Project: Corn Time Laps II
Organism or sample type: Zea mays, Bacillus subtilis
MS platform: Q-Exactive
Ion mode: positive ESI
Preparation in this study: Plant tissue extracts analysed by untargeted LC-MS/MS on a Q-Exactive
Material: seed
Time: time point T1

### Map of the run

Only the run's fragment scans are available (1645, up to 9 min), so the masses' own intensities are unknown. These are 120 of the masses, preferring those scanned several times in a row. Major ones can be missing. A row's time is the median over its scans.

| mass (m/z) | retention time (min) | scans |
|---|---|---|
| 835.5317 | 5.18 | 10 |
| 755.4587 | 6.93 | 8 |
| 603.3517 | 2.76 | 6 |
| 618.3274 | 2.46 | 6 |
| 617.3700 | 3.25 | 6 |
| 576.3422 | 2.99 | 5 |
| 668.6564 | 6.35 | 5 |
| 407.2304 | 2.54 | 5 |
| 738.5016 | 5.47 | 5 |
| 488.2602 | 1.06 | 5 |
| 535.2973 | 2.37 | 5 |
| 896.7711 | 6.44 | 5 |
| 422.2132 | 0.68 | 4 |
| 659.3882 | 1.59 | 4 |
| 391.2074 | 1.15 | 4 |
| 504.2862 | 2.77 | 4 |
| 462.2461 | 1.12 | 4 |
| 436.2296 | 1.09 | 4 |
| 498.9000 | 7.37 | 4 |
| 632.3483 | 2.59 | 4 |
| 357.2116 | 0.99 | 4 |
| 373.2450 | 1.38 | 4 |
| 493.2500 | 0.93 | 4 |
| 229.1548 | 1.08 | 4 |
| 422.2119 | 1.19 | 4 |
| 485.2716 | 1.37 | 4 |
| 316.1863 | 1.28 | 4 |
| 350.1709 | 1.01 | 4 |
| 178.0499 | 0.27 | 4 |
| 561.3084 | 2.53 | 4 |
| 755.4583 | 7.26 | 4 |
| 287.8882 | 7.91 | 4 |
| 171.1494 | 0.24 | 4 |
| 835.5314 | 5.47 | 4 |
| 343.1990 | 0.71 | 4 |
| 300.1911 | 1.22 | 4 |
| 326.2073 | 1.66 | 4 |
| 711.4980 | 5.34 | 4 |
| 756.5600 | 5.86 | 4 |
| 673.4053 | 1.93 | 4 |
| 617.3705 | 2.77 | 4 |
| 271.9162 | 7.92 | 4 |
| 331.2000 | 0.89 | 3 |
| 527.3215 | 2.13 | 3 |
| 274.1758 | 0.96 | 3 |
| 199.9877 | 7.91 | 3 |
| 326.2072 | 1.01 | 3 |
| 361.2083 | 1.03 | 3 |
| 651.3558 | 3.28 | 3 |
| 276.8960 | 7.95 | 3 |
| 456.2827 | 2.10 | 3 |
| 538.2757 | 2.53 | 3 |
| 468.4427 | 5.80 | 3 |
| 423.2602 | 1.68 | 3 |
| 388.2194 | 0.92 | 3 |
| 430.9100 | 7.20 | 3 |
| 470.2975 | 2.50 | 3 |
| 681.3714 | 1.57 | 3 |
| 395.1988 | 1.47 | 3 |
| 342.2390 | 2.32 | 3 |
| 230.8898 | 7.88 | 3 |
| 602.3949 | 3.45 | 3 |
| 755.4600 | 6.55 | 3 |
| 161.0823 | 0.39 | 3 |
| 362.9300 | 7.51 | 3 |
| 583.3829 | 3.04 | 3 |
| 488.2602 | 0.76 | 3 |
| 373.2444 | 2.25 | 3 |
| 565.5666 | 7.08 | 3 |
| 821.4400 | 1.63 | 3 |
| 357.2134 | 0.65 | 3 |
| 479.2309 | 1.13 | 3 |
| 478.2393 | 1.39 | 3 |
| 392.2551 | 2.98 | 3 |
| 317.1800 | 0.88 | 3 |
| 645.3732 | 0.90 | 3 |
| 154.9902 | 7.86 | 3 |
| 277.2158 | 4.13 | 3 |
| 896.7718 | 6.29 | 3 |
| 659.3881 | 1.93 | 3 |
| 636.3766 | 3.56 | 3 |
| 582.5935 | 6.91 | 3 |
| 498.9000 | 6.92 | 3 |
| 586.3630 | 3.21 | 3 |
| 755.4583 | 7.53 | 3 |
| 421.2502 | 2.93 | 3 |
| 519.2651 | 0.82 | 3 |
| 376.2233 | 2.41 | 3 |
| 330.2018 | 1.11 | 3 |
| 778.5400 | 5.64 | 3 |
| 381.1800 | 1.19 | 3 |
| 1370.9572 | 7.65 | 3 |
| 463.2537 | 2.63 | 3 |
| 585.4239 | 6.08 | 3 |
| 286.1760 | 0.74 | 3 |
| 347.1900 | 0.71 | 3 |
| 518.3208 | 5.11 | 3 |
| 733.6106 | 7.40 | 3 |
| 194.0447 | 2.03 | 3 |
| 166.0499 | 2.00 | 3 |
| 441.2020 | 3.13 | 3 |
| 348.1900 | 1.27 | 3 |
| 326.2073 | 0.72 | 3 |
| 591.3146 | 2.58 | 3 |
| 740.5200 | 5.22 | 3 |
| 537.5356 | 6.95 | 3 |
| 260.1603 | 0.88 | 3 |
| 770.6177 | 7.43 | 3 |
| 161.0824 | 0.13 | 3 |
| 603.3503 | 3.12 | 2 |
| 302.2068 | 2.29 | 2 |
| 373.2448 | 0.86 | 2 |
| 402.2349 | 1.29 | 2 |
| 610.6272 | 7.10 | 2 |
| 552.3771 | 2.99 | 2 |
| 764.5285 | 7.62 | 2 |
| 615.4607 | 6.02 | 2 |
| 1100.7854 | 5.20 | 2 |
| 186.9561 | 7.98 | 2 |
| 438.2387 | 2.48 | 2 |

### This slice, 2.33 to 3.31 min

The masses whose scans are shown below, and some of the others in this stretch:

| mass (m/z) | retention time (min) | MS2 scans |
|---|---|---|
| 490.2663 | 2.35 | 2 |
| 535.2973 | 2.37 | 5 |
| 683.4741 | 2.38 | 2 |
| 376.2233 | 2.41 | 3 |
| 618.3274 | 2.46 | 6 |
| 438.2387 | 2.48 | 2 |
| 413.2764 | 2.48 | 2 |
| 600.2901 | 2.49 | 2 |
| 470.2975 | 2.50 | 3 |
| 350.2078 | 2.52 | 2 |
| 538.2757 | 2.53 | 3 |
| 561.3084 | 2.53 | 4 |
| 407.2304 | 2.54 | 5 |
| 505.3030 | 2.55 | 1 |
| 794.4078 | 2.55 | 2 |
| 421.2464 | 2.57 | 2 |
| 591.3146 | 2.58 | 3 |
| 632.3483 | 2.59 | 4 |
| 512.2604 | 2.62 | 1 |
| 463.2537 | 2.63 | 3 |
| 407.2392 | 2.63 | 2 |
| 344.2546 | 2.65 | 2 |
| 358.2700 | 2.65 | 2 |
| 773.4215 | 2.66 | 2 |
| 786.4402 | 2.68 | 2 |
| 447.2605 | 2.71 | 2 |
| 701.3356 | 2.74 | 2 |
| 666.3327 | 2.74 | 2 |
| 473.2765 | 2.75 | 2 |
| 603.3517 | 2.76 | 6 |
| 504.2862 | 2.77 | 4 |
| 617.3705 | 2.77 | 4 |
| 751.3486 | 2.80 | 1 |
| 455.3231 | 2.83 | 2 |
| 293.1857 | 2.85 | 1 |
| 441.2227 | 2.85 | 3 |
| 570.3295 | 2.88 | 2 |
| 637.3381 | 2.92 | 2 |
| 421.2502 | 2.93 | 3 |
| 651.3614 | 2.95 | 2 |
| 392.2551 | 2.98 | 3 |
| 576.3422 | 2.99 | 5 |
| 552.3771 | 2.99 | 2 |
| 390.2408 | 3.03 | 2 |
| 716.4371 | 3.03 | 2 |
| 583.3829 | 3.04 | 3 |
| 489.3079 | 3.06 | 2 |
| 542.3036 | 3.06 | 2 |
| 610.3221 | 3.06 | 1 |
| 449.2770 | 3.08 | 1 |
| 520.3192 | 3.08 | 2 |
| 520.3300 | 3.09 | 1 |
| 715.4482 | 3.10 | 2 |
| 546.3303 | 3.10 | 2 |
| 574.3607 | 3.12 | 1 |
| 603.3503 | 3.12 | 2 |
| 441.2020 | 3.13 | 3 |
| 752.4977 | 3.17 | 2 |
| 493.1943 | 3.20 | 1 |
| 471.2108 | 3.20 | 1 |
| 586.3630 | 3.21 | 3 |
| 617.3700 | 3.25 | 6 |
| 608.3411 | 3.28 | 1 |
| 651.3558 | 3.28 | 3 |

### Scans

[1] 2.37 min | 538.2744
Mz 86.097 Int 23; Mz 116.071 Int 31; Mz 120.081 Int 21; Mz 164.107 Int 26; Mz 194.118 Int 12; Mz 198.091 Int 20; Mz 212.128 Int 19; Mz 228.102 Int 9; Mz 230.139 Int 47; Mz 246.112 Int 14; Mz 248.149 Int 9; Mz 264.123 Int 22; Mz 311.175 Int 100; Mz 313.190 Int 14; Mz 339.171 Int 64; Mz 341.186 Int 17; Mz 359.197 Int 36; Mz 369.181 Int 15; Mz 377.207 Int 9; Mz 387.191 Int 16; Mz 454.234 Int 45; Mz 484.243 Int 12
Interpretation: Likely formula C26H39N3O9 ([M+H]+, ion C26H40N3O9+). A better scan would help confirm this.
Possible structures for C26H39N3O9 [M+H]+ (probability):
  CC(C)CC(NCC(=O)C(O)C(O)C(O)CO)C(=O)N1CCCC1C(=O)NC(Cc1ccccc1)C(=O)O (in silico) (0.08)
  CCC(C)C(NCC(=O)C(O)C(O)C(O)CO)C(=O)N1CCCC1C(=O)NC(Cc1ccccc1)C(=O)O (in silico) (0.04)
  none of these (0.88)
Peaks:
  86.097 C5H12N+
  116.071 C5H10NO2+
  120.081 C8H10N+
  164.107 C10H14NO+
  194.118 C11H16NO2+
  198.091 C13H12NO+
  212.128 C11H18NO3+
  228.102 C14H14NO2+
  230.139 C11H20NO4+
  246.112 C14H16NO3+
  248.149 C11H22NO5+
  264.123 C14H18NO4+
  311.175 C19H23N2O2+
  313.190 C19H25N2O2+
  341.186 C20H25N2O3+
  359.197 C20H27N2O4+
  377.207 C20H29N2O5+
  387.191 C21H27N2O5+
  454.234 C25H32N3O5+
  484.243 C26H34N3O6+ (3 H2O lost)

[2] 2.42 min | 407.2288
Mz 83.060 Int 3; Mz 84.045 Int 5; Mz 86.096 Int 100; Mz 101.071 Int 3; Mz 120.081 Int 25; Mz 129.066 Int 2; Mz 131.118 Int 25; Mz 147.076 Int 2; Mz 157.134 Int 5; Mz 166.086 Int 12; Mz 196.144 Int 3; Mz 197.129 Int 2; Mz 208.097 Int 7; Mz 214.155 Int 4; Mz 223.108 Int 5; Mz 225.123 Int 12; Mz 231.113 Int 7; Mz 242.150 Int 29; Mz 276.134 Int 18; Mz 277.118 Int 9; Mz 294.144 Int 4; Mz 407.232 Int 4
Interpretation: [M+H]+ of C20H30N4O5; a weak lead is Leu-Gln-Phe, CC(C)CC(N)C(=O)NC(CCC(N)=O)C(=O)NC(Cc1ccccc1)C(=O)O or something close to it.
Possible structures for C20H30N4O5 [M+H]+ (probability):
  Leu-Gln-Phe, CC(C)CC(N)C(=O)NC(CCC(N)=O)C(=O)NC(Cc1ccccc1)C(=O)O (0.38)
  Ile-Gln-Phe, CCC(C)C(N)C(=O)NC(CCC(N)=O)C(=O)NC(Cc1ccccc1)C(=O)O (0.04)
  none of these (0.58)
Peaks:
  84.045 C4H6NO+
  86.096 C5H12N+
  120.081 C8H10N+
  131.118 C6H15N2O+
  157.134 C8H17N2O+
  166.086 C9H12NO2+
  208.097 C11H14NO3+
  223.108 C11H15N2O3+
  225.123 C11H17N2O3+
  231.113 C13H15N2O2+
  242.150 C11H20N3O3+
  276.134 C14H18N3O3+
  277.118 C14H17N2O4+
  407.232 precursor

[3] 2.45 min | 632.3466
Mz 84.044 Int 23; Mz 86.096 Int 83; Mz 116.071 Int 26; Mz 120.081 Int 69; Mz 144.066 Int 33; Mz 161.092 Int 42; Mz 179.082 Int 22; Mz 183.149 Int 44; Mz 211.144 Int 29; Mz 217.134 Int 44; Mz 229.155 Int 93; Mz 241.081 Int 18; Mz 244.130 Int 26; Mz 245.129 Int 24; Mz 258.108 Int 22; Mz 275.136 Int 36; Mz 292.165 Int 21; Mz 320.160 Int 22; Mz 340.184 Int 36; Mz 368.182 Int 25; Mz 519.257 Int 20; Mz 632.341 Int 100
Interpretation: By mass alone: 144.066 C6H10NO3+, 120.081 C8H10N+, 116.071 C5H10NO2+, 86.096 C5H12N+, 84.044 C4H6NO+. Possible markers: 120.081 (phenylalanine immonium), 86.096 (leucine or isoleucine immonium), 84.044 (glutamate or glutamine fragment).

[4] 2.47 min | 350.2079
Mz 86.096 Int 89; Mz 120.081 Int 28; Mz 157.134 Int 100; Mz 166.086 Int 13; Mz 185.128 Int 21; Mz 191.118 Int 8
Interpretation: Likely Ile-Ala-Phe, CCC(C)C(N)C(=O)NC(C)C(=O)NC(Cc1ccccc1)C(=O)O or a close isomer (C18H27N3O4, [M+H]+). Class: Polypeptides.
Peaks:
  86.096 C5H12N+
  120.081 C8H10N+
  157.134 C8H17N2O+
  166.086 C9H12NO2+
  185.128 C9H17N2O2+
  191.118 C11H15N2O+

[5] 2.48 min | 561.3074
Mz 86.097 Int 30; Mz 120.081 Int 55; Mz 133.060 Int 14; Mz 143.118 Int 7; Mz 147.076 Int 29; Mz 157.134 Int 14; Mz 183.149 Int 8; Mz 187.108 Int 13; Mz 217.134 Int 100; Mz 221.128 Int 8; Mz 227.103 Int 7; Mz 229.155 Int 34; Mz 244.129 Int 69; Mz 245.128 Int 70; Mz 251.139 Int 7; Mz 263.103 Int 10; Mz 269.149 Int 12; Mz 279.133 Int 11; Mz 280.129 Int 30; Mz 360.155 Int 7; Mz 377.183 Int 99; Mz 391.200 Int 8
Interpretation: Tentative composition C27H41N6O7+. A better scan would help confirm this.
Peaks:
  86.097 C5H12N+
  120.081 C8H10N+
  133.060 C4H9N2O3+
  143.118 C7H15N2O+
  147.076 C5H11N2O3+
  157.134 C8H17N2O+
  183.149 C10H19N2O+
  187.108 C8H15N2O3+
  217.134 C13H17N2O+
  221.128 C12H17N2O2+
  229.155 C11H21N2O3+
  244.129 C10H18N3O4+
  245.128 C14H17N2O2+
  251.139 C13H19N2O3+
  269.149 C13H21N2O4+
  280.129 C13H18N3O4+
  360.155 C18H22N3O5+
  377.183 C18H25N4O5+

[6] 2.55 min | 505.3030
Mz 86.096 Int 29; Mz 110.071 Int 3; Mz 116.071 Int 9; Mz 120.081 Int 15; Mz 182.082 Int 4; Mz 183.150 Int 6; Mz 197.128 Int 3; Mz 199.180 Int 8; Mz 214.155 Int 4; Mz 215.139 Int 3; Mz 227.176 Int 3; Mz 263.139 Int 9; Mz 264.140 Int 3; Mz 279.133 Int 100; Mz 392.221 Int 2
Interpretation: Likely formula C26H40N4O6 ([M+H]+, ion C26H41N4O6+). Class: Polypeptides.
Peaks:
  86.096 C5H12N+
  116.071 C5H10NO2+
  120.081 C8H10N+
  183.150 C10H19N2O+
  199.180 C11H23N2O+
  263.139 C14H19N2O3+
  279.133 C14H19N2O4+

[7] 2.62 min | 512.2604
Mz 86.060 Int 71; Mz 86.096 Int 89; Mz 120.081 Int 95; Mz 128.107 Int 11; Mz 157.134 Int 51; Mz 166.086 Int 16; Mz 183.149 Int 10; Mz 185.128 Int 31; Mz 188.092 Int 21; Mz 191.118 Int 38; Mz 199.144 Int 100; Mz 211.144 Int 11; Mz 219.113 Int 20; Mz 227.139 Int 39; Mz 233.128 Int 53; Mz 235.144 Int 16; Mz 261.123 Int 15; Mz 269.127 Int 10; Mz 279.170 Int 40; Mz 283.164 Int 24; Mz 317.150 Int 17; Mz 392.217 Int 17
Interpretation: Likely formula C24H37N3O9 ([M+H]+, ion C24H38N3O9+).
Peaks:
  86.060 C4H8NO+
  86.096 C5H12N+
  120.081 C8H10N+
  128.107 C7H14NO+
  157.134 C8H17N2O+
  166.086 C9H12NO2+
  183.149 C10H19N2O+
  185.128 C9H17N2O2+
  188.092 C8H14NO4+
  191.118 C11H15N2O+
  199.144 C10H19N2O2+
  211.144 C11H19N2O2+
  219.113 C12H15N2O2+
  227.139 C11H19N2O3+
  233.128 C13H17N2O2+
  235.144 C13H19N2O2+
  261.123 C14H17N2O3+
  269.127 C16H17N2O2+
  279.170 C15H23N2O3+
  283.164 C14H23N2O4+
  317.150 C17H21N2O4+
  392.217 C20H30N3O5+

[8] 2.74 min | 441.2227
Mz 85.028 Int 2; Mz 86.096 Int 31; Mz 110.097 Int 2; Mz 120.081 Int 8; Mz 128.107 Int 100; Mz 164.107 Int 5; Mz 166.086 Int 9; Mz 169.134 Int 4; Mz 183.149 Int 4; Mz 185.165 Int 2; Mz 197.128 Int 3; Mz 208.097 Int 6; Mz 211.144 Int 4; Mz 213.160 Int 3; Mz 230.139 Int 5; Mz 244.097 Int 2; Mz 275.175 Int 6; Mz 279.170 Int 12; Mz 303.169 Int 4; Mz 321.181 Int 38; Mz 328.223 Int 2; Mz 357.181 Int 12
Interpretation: Likely formula C21H32N2O8 ([M+H]+, ion C21H33N2O8+). Class: Carboxylic acids and derivatives.
Possible structures for C21H32N2O8 [M+H]+ (probability):
  CC(C)CC(NC1OC(CO)C(O)C(O)C1O)C(=O)NC(Cc1ccccc1)C(=O)O (in silico) (0.11)
  none of these (0.89)
Peaks:
  86.096 C5H12N+
  120.081 C8H10N+
  128.107 C7H14NO+
  164.107 C10H14NO+
  166.086 C9H12NO2+
  208.097 C11H14NO3+
  211.144 C11H19N2O2+
  230.139 C11H20NO4+
  275.175 C16H23N2O2+
  279.170 C15H23N2O3+
  321.181 C17H25N2O4+
  357.181 C20H25N2O4+

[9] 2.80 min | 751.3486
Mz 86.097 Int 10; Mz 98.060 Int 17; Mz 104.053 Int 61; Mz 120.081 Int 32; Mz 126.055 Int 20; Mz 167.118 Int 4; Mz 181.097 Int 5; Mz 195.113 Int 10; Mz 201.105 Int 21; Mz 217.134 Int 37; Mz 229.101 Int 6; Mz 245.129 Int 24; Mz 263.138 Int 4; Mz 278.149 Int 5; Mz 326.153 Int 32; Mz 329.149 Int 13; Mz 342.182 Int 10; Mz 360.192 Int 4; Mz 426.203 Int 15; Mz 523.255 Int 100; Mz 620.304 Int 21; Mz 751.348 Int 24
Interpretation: Likely formula C38H50N6O8S ([M+H]+, ion C38H51N6O8S+). Class: Polypeptides.
Possible structures for C38H50N6O8S [M+H]+ (probability):
  CSCCC(N)C(=O)N1CCCC1C(=O)N1CCCC1C(=O)N1CCCC1C(=O)NC(Cc1ccccc1)C(=O)NC(Cc1ccc(O)cc1)C(=O)O (in silico) (0.20)
  none of these (0.80)
Peaks:
  86.097 C5H12N+
  98.060 C5H8NO+
  104.053 C4H10NS+
  120.081 C8H10N+
  126.055 C6H8NO2+
  181.097 C9H13N2O2+
  195.113 C10H15N2O2+
  201.105 C9H17N2OS+
  217.134 C13H17N2O+
  245.129 C14H17N2O2+
  263.138 C14H19N2O3+
  278.149 C14H20N3O3+
  751.348 precursor

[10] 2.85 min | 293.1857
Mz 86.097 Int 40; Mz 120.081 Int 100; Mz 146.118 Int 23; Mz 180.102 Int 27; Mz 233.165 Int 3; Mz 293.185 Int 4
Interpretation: Likely formula C16H24N2O3 ([M+H]+, ion C16H25N2O3+). Class: Carboxylic acids and derivatives.
Possible structures for C16H24N2O3 [M+H]+ (probability):
  COC(=O)C(CC(C)C)NC(=O)C(N)Cc1ccccc1 (0.46)
  COC(=O)C(Cc1ccccc1)NC(=O)C(N)CC(C)C (0.07)
  CCC(C)C(NC(=O)C(N)Cc1ccccc1)C(=O)OC (in silico) (0.03)
  none of these (0.44)
Peaks:
  86.097 C5H12N+
  120.081 C8H10N+
  146.118 C7H16NO2+
  180.102 C10H14NO2+
  293.185 precursor

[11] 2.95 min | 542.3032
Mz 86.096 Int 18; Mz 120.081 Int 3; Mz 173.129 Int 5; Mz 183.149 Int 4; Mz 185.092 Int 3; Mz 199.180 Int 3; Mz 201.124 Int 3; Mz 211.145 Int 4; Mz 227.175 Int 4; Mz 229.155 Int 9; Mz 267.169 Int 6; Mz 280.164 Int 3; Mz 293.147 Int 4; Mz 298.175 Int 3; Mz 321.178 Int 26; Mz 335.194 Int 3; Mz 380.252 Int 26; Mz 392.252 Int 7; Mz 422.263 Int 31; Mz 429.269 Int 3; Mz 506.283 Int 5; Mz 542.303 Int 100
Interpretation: Composition C24H45N3NaO9+; not identified further.
Peaks:
  86.096 C5H12N+
  120.081 C8H10N+
  173.129 C8H17N2O2+
  183.149 C10H19N2O+
  185.092 C8H13N2O3+
  199.180 C11H23N2O+
  227.175 C12H23N2O2+
  293.147 C13H22N2NaO4+
  321.178 C15H26N2NaO4+
  335.194 C16H28N2NaO4+
  380.252 C18H35N3NaO4+
  542.303 precursor

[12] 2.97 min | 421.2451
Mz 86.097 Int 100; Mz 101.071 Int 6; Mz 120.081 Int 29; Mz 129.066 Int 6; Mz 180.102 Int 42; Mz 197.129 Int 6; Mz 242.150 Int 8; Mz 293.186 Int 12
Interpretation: Likely formula C21H32N4O5 ([M+H]+, ion C21H33N4O5+). Class: Polypeptides.
Peaks:
  86.097 C5H12N+
  101.071 C4H9N2O+
  120.081 C8H10N+
  129.066 C5H9N2O2+
  180.102 C10H14NO2+
  197.129 C10H17N2O2+
  242.150 C11H20N3O3+
  293.186 C16H25N2O3+

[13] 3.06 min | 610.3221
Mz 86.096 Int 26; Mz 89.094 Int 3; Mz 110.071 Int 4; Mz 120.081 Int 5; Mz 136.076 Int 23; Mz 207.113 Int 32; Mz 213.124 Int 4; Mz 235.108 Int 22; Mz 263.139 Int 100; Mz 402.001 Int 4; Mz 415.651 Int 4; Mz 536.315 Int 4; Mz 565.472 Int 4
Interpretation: Likely formula C32H43N5O7 ([M+H]+, ion C32H44N5O7+).
Peaks:
  86.096 C5H12N+
  110.071 C5H8N3+
  120.081 C8H10N+
  136.076 C8H10NO+
  207.113 C11H15N2O2+
  213.124 C10H17N2O3+
  235.108 C12H15N2O3+
  263.139 C14H19N2O3+

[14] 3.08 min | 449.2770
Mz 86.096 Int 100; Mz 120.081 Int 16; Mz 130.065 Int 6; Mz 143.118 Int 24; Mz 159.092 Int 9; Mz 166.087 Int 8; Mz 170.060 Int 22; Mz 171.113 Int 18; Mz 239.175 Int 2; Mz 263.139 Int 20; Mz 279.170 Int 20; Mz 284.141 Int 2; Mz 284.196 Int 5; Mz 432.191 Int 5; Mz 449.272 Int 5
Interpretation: Likely formula C23H36N4O5 ([M+H]+, ion C23H37N4O5+). Class: Polypeptides.
Peaks:
  86.096 C5H12N+
  120.081 C8H10N+
  130.065 C9H8N+
  143.118 C7H15N2O+
  159.092 C10H11N2+
  166.087 C9H12NO2+
  170.060 C11H8NO+
  171.113 C8H15N2O2+
  263.139 C14H19N2O3+
  279.170 C15H23N2O3+
  284.196 C14H26N3O3+
  449.272 precursor

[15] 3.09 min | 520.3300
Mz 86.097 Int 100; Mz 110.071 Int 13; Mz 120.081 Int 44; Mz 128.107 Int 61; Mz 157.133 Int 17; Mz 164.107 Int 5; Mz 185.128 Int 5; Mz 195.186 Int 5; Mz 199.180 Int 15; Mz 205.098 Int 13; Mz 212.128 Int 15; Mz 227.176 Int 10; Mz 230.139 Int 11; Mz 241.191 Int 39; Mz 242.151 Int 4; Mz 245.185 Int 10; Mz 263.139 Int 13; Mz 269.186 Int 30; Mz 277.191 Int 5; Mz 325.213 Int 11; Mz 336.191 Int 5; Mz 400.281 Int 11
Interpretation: By mass alone: 120.081 C8H10N+, 86.097 C5H12N+. Possible markers: 120.081 (phenylalanine immonium), 86.097 (leucine or isoleucine immonium).

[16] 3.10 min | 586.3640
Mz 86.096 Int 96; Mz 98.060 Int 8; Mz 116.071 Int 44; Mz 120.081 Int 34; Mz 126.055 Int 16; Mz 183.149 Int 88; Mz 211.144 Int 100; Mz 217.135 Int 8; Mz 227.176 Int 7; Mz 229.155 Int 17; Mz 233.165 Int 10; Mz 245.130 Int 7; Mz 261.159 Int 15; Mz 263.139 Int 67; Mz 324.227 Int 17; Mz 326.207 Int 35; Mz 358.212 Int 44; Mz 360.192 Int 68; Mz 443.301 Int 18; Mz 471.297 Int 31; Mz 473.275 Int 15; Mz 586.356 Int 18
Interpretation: Likely formula C31H47N5O6 ([M+H]+, ion C31H48N5O6+). Class: Polypeptides.
Peaks:
  86.096 C5H12N+
  98.060 C5H8NO+
  116.071 C5H10NO2+
  120.081 C8H10N+
  126.055 C6H8NO2+
  183.149 C10H19N2O+
  211.144 C11H19N2O2+
  217.135 C13H17N2O+
  227.176 C12H23N2O2+
  229.155 C11H21N2O3+
  233.165 C14H21N2O+
  245.130 C14H17N2O2+
  261.159 C15H21N2O2+
  263.139 C14H19N2O3+
  324.227 C17H30N3O3+
  326.207 C16H28N3O4+
  358.212 C20H28N3O3+
  360.192 C19H26N3O4+
  443.301 C25H39N4O3+
  471.297 C26H39N4O4+
  473.275 C25H37N4O5+
  586.356 precursor

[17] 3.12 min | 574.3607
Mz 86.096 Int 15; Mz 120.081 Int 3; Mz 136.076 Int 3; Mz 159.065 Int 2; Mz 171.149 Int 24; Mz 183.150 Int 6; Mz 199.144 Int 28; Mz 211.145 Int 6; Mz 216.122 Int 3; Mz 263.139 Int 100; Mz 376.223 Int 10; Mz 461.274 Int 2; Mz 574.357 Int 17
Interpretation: Likely formula C30H47N5O6 ([M+H]+, ion C30H48N5O6+). Class: Polypeptides.
Peaks:
  86.096 C5H12N+
  171.149 C9H19N2O+
  183.150 C10H19N2O+
  199.144 C10H19N2O2+
  211.145 C11H19N2O2+
  263.139 C14H19N2O3+
  376.223 C20H30N3O4+
  574.357 precursor

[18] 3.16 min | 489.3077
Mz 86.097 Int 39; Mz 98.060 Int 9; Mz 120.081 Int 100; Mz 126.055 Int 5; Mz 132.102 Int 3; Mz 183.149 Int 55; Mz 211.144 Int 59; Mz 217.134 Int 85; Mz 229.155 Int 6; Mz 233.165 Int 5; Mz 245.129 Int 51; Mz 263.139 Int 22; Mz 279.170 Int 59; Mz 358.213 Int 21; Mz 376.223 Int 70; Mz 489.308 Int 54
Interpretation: Likely formula C26H40N4O5 ([M+H]+, ion C26H41N4O5+). Class: Polypeptides.
Peaks:
  86.097 C5H12N+
  98.060 C5H8NO+
  120.081 C8H10N+
  126.055 C6H8NO2+
  183.149 C10H19N2O+
  211.144 C11H19N2O2+
  217.134 C13H17N2O+
  229.155 C11H21N2O3+
  233.165 C14H21N2O+
  245.129 C14H17N2O2+
  263.139 C14H19N2O3+
  279.170 C15H23N2O3+
  358.213 C20H28N3O3+
  376.223 C20H30N3O4+
  489.308 precursor

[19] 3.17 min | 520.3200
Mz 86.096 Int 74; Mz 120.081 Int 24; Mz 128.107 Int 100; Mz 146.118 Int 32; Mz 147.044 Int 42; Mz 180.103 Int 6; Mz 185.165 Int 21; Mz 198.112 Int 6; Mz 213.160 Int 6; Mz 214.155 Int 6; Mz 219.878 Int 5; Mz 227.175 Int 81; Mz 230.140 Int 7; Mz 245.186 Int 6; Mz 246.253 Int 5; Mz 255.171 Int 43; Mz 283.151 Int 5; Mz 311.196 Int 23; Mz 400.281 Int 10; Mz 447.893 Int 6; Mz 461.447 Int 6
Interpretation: Tentative composition C24H46N3O9+. This ion alone may not settle the call.
Peaks:
  86.096 C5H12N+
  120.081 C8H10N+
  128.107 C7H14NO+
  146.118 C7H16NO2+
  147.044 C9H7O2+
  180.103 C10H14NO2+
  185.165 C10H21N2O+
  198.112 C10H16NO3+
  213.160 C11H21N2O2+
  214.155 C10H20N3O2+
  227.175 C12H23N2O2+
  230.140 C11H20NO4+
  245.186 C12H25N2O3+
  246.253 C13H32N3O+
  255.171 C13H23N2O3+
  283.151 C10H23N2O7+
  311.196 C16H27N2O4+
  400.281 C20H38N3O5+

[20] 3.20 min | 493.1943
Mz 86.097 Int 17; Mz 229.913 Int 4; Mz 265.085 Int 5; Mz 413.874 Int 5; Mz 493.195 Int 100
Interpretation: Likely formula C25H30N2O7 ([M+Na]+, ion C25H30N2NaO7+). This ion alone may not settle the call.
Peaks:
  86.097 C5H12N+
  493.195 precursor

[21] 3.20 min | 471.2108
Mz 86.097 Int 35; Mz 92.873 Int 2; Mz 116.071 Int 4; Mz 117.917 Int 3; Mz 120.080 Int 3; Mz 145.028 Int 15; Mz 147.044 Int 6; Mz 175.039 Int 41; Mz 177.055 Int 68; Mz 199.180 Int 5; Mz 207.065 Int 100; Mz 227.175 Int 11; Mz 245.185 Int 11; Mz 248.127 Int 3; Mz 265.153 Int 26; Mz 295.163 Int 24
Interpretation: Elutes with scan 20, and the two masses fit one molecule, C25H30N2O7, as [M+Na]+ there and [M+H]+ here. That would make the ion C25H31N2O7+.
Possible structures for C25H30N2O7 [M+H]+ (probability):
  COc1cc(C=CC(=O)NCCCCNC(=O)C=Cc2cc(OC)c(O)c(OC)c2)ccc1O (in silico) (0.16)
  COc1cc(C=CC(=O)N(CCCCN)C(=O)C=Cc2cc(OC)c(O)c(OC)c2)ccc1O (in silico) (0.03)
  none of these (0.81)
Peaks:
  86.097 C5H12N+
  145.028 C9H5O2+
  147.044 C9H7O2+
  175.039 C10H7O3+
  177.055 C10H9O3+
  199.180 C11H23N2O+
  207.065 C11H11O4+
  227.175 C12H23N2O2+
  265.153 C14H21N2O3+
  295.163 C15H23N2O4+

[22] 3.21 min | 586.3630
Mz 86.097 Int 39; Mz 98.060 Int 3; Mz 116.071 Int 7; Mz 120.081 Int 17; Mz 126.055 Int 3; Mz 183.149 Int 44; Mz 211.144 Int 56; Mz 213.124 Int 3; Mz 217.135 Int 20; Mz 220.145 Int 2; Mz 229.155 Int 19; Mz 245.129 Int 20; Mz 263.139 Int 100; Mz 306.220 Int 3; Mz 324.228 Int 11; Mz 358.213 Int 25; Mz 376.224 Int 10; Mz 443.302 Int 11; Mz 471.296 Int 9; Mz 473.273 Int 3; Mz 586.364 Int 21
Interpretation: [M+H]+ of C31H47N5O6; a weak lead is CC(C)CC(N)C(=O)N1CCCC1C(=O)NC(CC(C)C)C(=O)N1CCCC1C(=O)NC(Cc1ccccc1)C(=O)O or something close to it.
Possible structures for C31H47N5O6 [M+H]+ (probability):
  CC(C)CC(N)C(=O)N1CCCC1C(=O)NC(CC(C)C)C(=O)N1CCCC1C(=O)NC(Cc1ccccc1)C(=O)O (0.34)
  none of these (0.66)
Peaks:
  86.097 C5H12N+
  116.071 C5H10NO2+
  120.081 C8H10N+
  183.149 C10H19N2O+
  211.144 C11H19N2O2+
  217.135 C13H17N2O+
  229.155 C11H21N2O3+
  245.129 C14H17N2O2+
  263.139 C14H19N2O3+
  324.228 C17H30N3O3+
  358.213 C20H28N3O3+
  376.224 C20H30N3O4+
  443.302 C25H39N4O3+
  471.296 C26H39N4O4+
  586.364 precursor

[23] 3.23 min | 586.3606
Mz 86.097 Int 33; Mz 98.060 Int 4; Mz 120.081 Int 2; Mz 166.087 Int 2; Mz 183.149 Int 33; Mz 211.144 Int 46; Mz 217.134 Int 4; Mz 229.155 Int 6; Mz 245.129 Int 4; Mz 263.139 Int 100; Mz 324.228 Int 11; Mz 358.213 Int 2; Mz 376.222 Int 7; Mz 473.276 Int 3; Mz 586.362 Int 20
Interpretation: [M+H]+ of C31H47N5O6; a weak lead is CC(C)CC(N)C(=O)N1CCCC1C(=O)NC(CC(C)C)C(=O)N1CCCC1C(=O)NC(Cc1ccccc1)C(=O)O or something close to it.
Possible structures for C31H47N5O6 [M+H]+ (probability):
  CC(C)CC(N)C(=O)N1CCCC1C(=O)NC(CC(C)C)C(=O)N1CCCC1C(=O)NC(Cc1ccccc1)C(=O)O (0.34)
  none of these (0.66)
Peaks:
  86.097 C5H12N+
  98.060 C5H8NO+
  183.149 C10H19N2O+
  211.144 C11H19N2O2+
  229.155 C11H21N2O3+
  245.129 C14H17N2O2+
  263.139 C14H19N2O3+
  324.228 C17H30N3O3+
  376.222 C20H30N3O4+
  586.362 precursor

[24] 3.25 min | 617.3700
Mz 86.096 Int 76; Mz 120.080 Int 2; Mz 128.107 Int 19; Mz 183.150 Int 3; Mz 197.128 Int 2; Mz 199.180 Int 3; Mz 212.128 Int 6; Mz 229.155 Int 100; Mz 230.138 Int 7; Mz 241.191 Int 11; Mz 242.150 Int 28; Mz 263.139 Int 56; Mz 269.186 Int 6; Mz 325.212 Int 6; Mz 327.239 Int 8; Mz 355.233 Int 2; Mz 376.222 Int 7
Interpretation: Tentative composition C31H49N6O7+. A better scan would help confirm this.
Peaks:
  86.096 C5H12N+
  128.107 C7H14NO+
  212.128 C11H18NO3+
  229.155 C11H21N2O3+
  230.138 C11H20NO4+
  241.191 C13H25N2O2+
  242.150 C11H20N3O3+
  263.139 C14H19N2O3+
  269.186 C14H25N2O3+
  327.239 C16H31N4O3+
  376.222 C20H30N3O4+

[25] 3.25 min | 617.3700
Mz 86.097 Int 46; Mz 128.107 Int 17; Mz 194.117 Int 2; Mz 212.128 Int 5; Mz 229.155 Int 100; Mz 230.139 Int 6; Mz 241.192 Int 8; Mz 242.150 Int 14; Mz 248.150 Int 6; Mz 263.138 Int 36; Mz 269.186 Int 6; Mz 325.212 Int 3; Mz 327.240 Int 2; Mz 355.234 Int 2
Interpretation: Tentative composition C31H49N6O7+. A better scan would help confirm this.
Peaks:
  86.097 C5H12N+
  128.107 C7H14NO+
  212.128 C11H18NO3+
  229.155 C11H21N2O3+
  241.192 C13H25N2O2+
  242.150 C11H20N3O3+
  263.138 C14H19N2O3+
  269.186 C14H25N2O3+

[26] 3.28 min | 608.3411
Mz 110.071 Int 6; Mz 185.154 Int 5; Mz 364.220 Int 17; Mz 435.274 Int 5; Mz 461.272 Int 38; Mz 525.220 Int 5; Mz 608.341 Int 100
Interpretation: Comes out with scan 22, and the two masses fit one molecule, C31H47N5O6, as [M+H]+ there and [M+Na]+ here. [M+Na]+ of C31H47N5O6; a weak lead is CC(C)CC(N)C(=O)N1CCCC1C(=O)NC(CC(C)C)C(=O)N1CCCC1C(=O)NC(Cc1ccccc1)C(=O)O or something close to it. This ion alone may not settle the call.
Peaks:
  110.071 C5H8N3+
  185.154 C11H21O2+
  461.272 C22H38N4NaO5+
  608.341 precursor

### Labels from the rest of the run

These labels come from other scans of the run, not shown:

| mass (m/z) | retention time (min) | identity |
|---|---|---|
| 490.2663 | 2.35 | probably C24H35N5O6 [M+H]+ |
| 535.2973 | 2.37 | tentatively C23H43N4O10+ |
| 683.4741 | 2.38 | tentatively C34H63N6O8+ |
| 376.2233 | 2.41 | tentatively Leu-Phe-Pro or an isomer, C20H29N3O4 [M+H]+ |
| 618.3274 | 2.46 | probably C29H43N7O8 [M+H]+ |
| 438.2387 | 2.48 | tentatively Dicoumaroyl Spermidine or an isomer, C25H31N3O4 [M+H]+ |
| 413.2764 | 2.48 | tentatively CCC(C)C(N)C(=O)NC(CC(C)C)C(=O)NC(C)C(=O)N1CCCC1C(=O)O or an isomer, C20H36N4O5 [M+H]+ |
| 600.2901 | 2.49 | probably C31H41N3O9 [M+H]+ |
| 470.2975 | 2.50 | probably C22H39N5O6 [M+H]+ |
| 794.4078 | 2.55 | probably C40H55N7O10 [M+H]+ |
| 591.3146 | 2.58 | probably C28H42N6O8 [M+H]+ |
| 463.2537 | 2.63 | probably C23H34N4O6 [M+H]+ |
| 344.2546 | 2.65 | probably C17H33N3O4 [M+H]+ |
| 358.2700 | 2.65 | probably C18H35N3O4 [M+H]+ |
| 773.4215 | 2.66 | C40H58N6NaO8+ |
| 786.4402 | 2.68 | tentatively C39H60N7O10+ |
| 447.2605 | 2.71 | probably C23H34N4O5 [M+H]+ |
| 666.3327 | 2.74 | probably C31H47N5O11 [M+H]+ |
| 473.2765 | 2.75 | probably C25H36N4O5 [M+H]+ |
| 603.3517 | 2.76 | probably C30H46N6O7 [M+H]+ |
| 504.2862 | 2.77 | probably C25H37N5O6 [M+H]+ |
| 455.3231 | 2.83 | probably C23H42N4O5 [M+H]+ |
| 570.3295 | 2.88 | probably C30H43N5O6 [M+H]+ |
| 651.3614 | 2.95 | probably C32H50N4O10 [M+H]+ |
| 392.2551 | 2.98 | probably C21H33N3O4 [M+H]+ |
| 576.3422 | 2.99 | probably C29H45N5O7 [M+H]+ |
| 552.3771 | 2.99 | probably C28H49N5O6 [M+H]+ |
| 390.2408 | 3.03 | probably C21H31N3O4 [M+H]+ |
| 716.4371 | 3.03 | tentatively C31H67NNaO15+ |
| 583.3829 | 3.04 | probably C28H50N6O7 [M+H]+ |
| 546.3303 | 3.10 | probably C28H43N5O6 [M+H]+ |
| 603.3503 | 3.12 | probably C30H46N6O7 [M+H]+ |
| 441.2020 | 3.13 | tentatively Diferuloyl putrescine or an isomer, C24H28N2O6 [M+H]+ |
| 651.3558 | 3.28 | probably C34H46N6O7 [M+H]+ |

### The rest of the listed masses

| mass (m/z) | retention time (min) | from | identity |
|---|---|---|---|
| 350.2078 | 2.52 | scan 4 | likely Ile-Ala-Phe or an isomer, C18H27N3O4 [M+H]+ |
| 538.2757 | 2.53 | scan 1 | probably C26H39N3O9 [M+H]+ |
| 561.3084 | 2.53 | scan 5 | tentatively C27H41N6O7+ |
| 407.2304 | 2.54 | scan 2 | tentatively Leu-Gln-Phe or an isomer, C20H30N4O5 [M+H]+ |
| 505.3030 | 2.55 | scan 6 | probably C26H40N4O6 [M+H]+ |
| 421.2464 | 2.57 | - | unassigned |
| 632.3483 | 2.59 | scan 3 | unassigned |
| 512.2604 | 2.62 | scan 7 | probably C24H37N3O9 [M+H]+ |
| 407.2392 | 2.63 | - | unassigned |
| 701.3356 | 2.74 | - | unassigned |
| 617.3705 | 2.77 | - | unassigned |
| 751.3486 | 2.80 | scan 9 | probably C38H50N6O8S [M+H]+ |
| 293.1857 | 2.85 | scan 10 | probably C16H24N2O3 [M+H]+ |
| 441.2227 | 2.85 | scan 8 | probably C21H32N2O8 [M+H]+ |
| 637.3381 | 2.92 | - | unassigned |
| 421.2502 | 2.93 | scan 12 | probably C21H32N4O5 [M+H]+ |
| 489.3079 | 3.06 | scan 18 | probably C26H40N4O5 [M+H]+ |
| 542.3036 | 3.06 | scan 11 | C24H45N3NaO9+ |
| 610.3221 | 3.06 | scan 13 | probably C32H43N5O7 [M+H]+ |
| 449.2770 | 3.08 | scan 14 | probably C23H36N4O5 [M+H]+ |
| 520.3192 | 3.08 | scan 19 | tentatively C24H46N3O9+ |
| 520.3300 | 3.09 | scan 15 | unassigned |
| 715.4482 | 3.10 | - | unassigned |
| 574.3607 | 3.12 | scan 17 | probably C30H47N5O6 [M+H]+ |
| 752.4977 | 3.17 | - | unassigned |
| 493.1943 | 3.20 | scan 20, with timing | probably [M+Na]+ of the molecule that gives 471.2108 (C25H30N2O7) |
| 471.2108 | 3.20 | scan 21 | probably C25H30N2O7 [M+H]+ |
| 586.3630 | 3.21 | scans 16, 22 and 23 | tentatively CC(C)CC(N)C(=O)N1CCCC1C(=O)NC(CC(C)C)C(=O)N1CCCC1C(=O)NC(Cc1ccccc1)C(=O)O or an isomer, C31H47N5O6 [M+H]+ |
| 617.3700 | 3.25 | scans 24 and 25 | tentatively C31H49N6O7+ |
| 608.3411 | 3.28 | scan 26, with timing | probably [M+Na]+ of the molecule that gives 586.3630 (C31H47N5O6) |

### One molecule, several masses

- At 3.20 min, 2 masses probably come from one molecule, C25H30N2O7: 471.2108 [M+H]+ and 493.1943 [M+Na]+.
- At 3.21 min, 2 masses probably come from one molecule, tentatively CC(C)CC(N)C(=O)N1CCCC1C(=O)NC(CC(C)C)C(=O)N1CCCC1C(=O)NC(Cc1ccccc1)C(=O)O or an isomer (C31H47N5O6): 586.3630 [M+H]+ and 608.3411 [M+Na]+.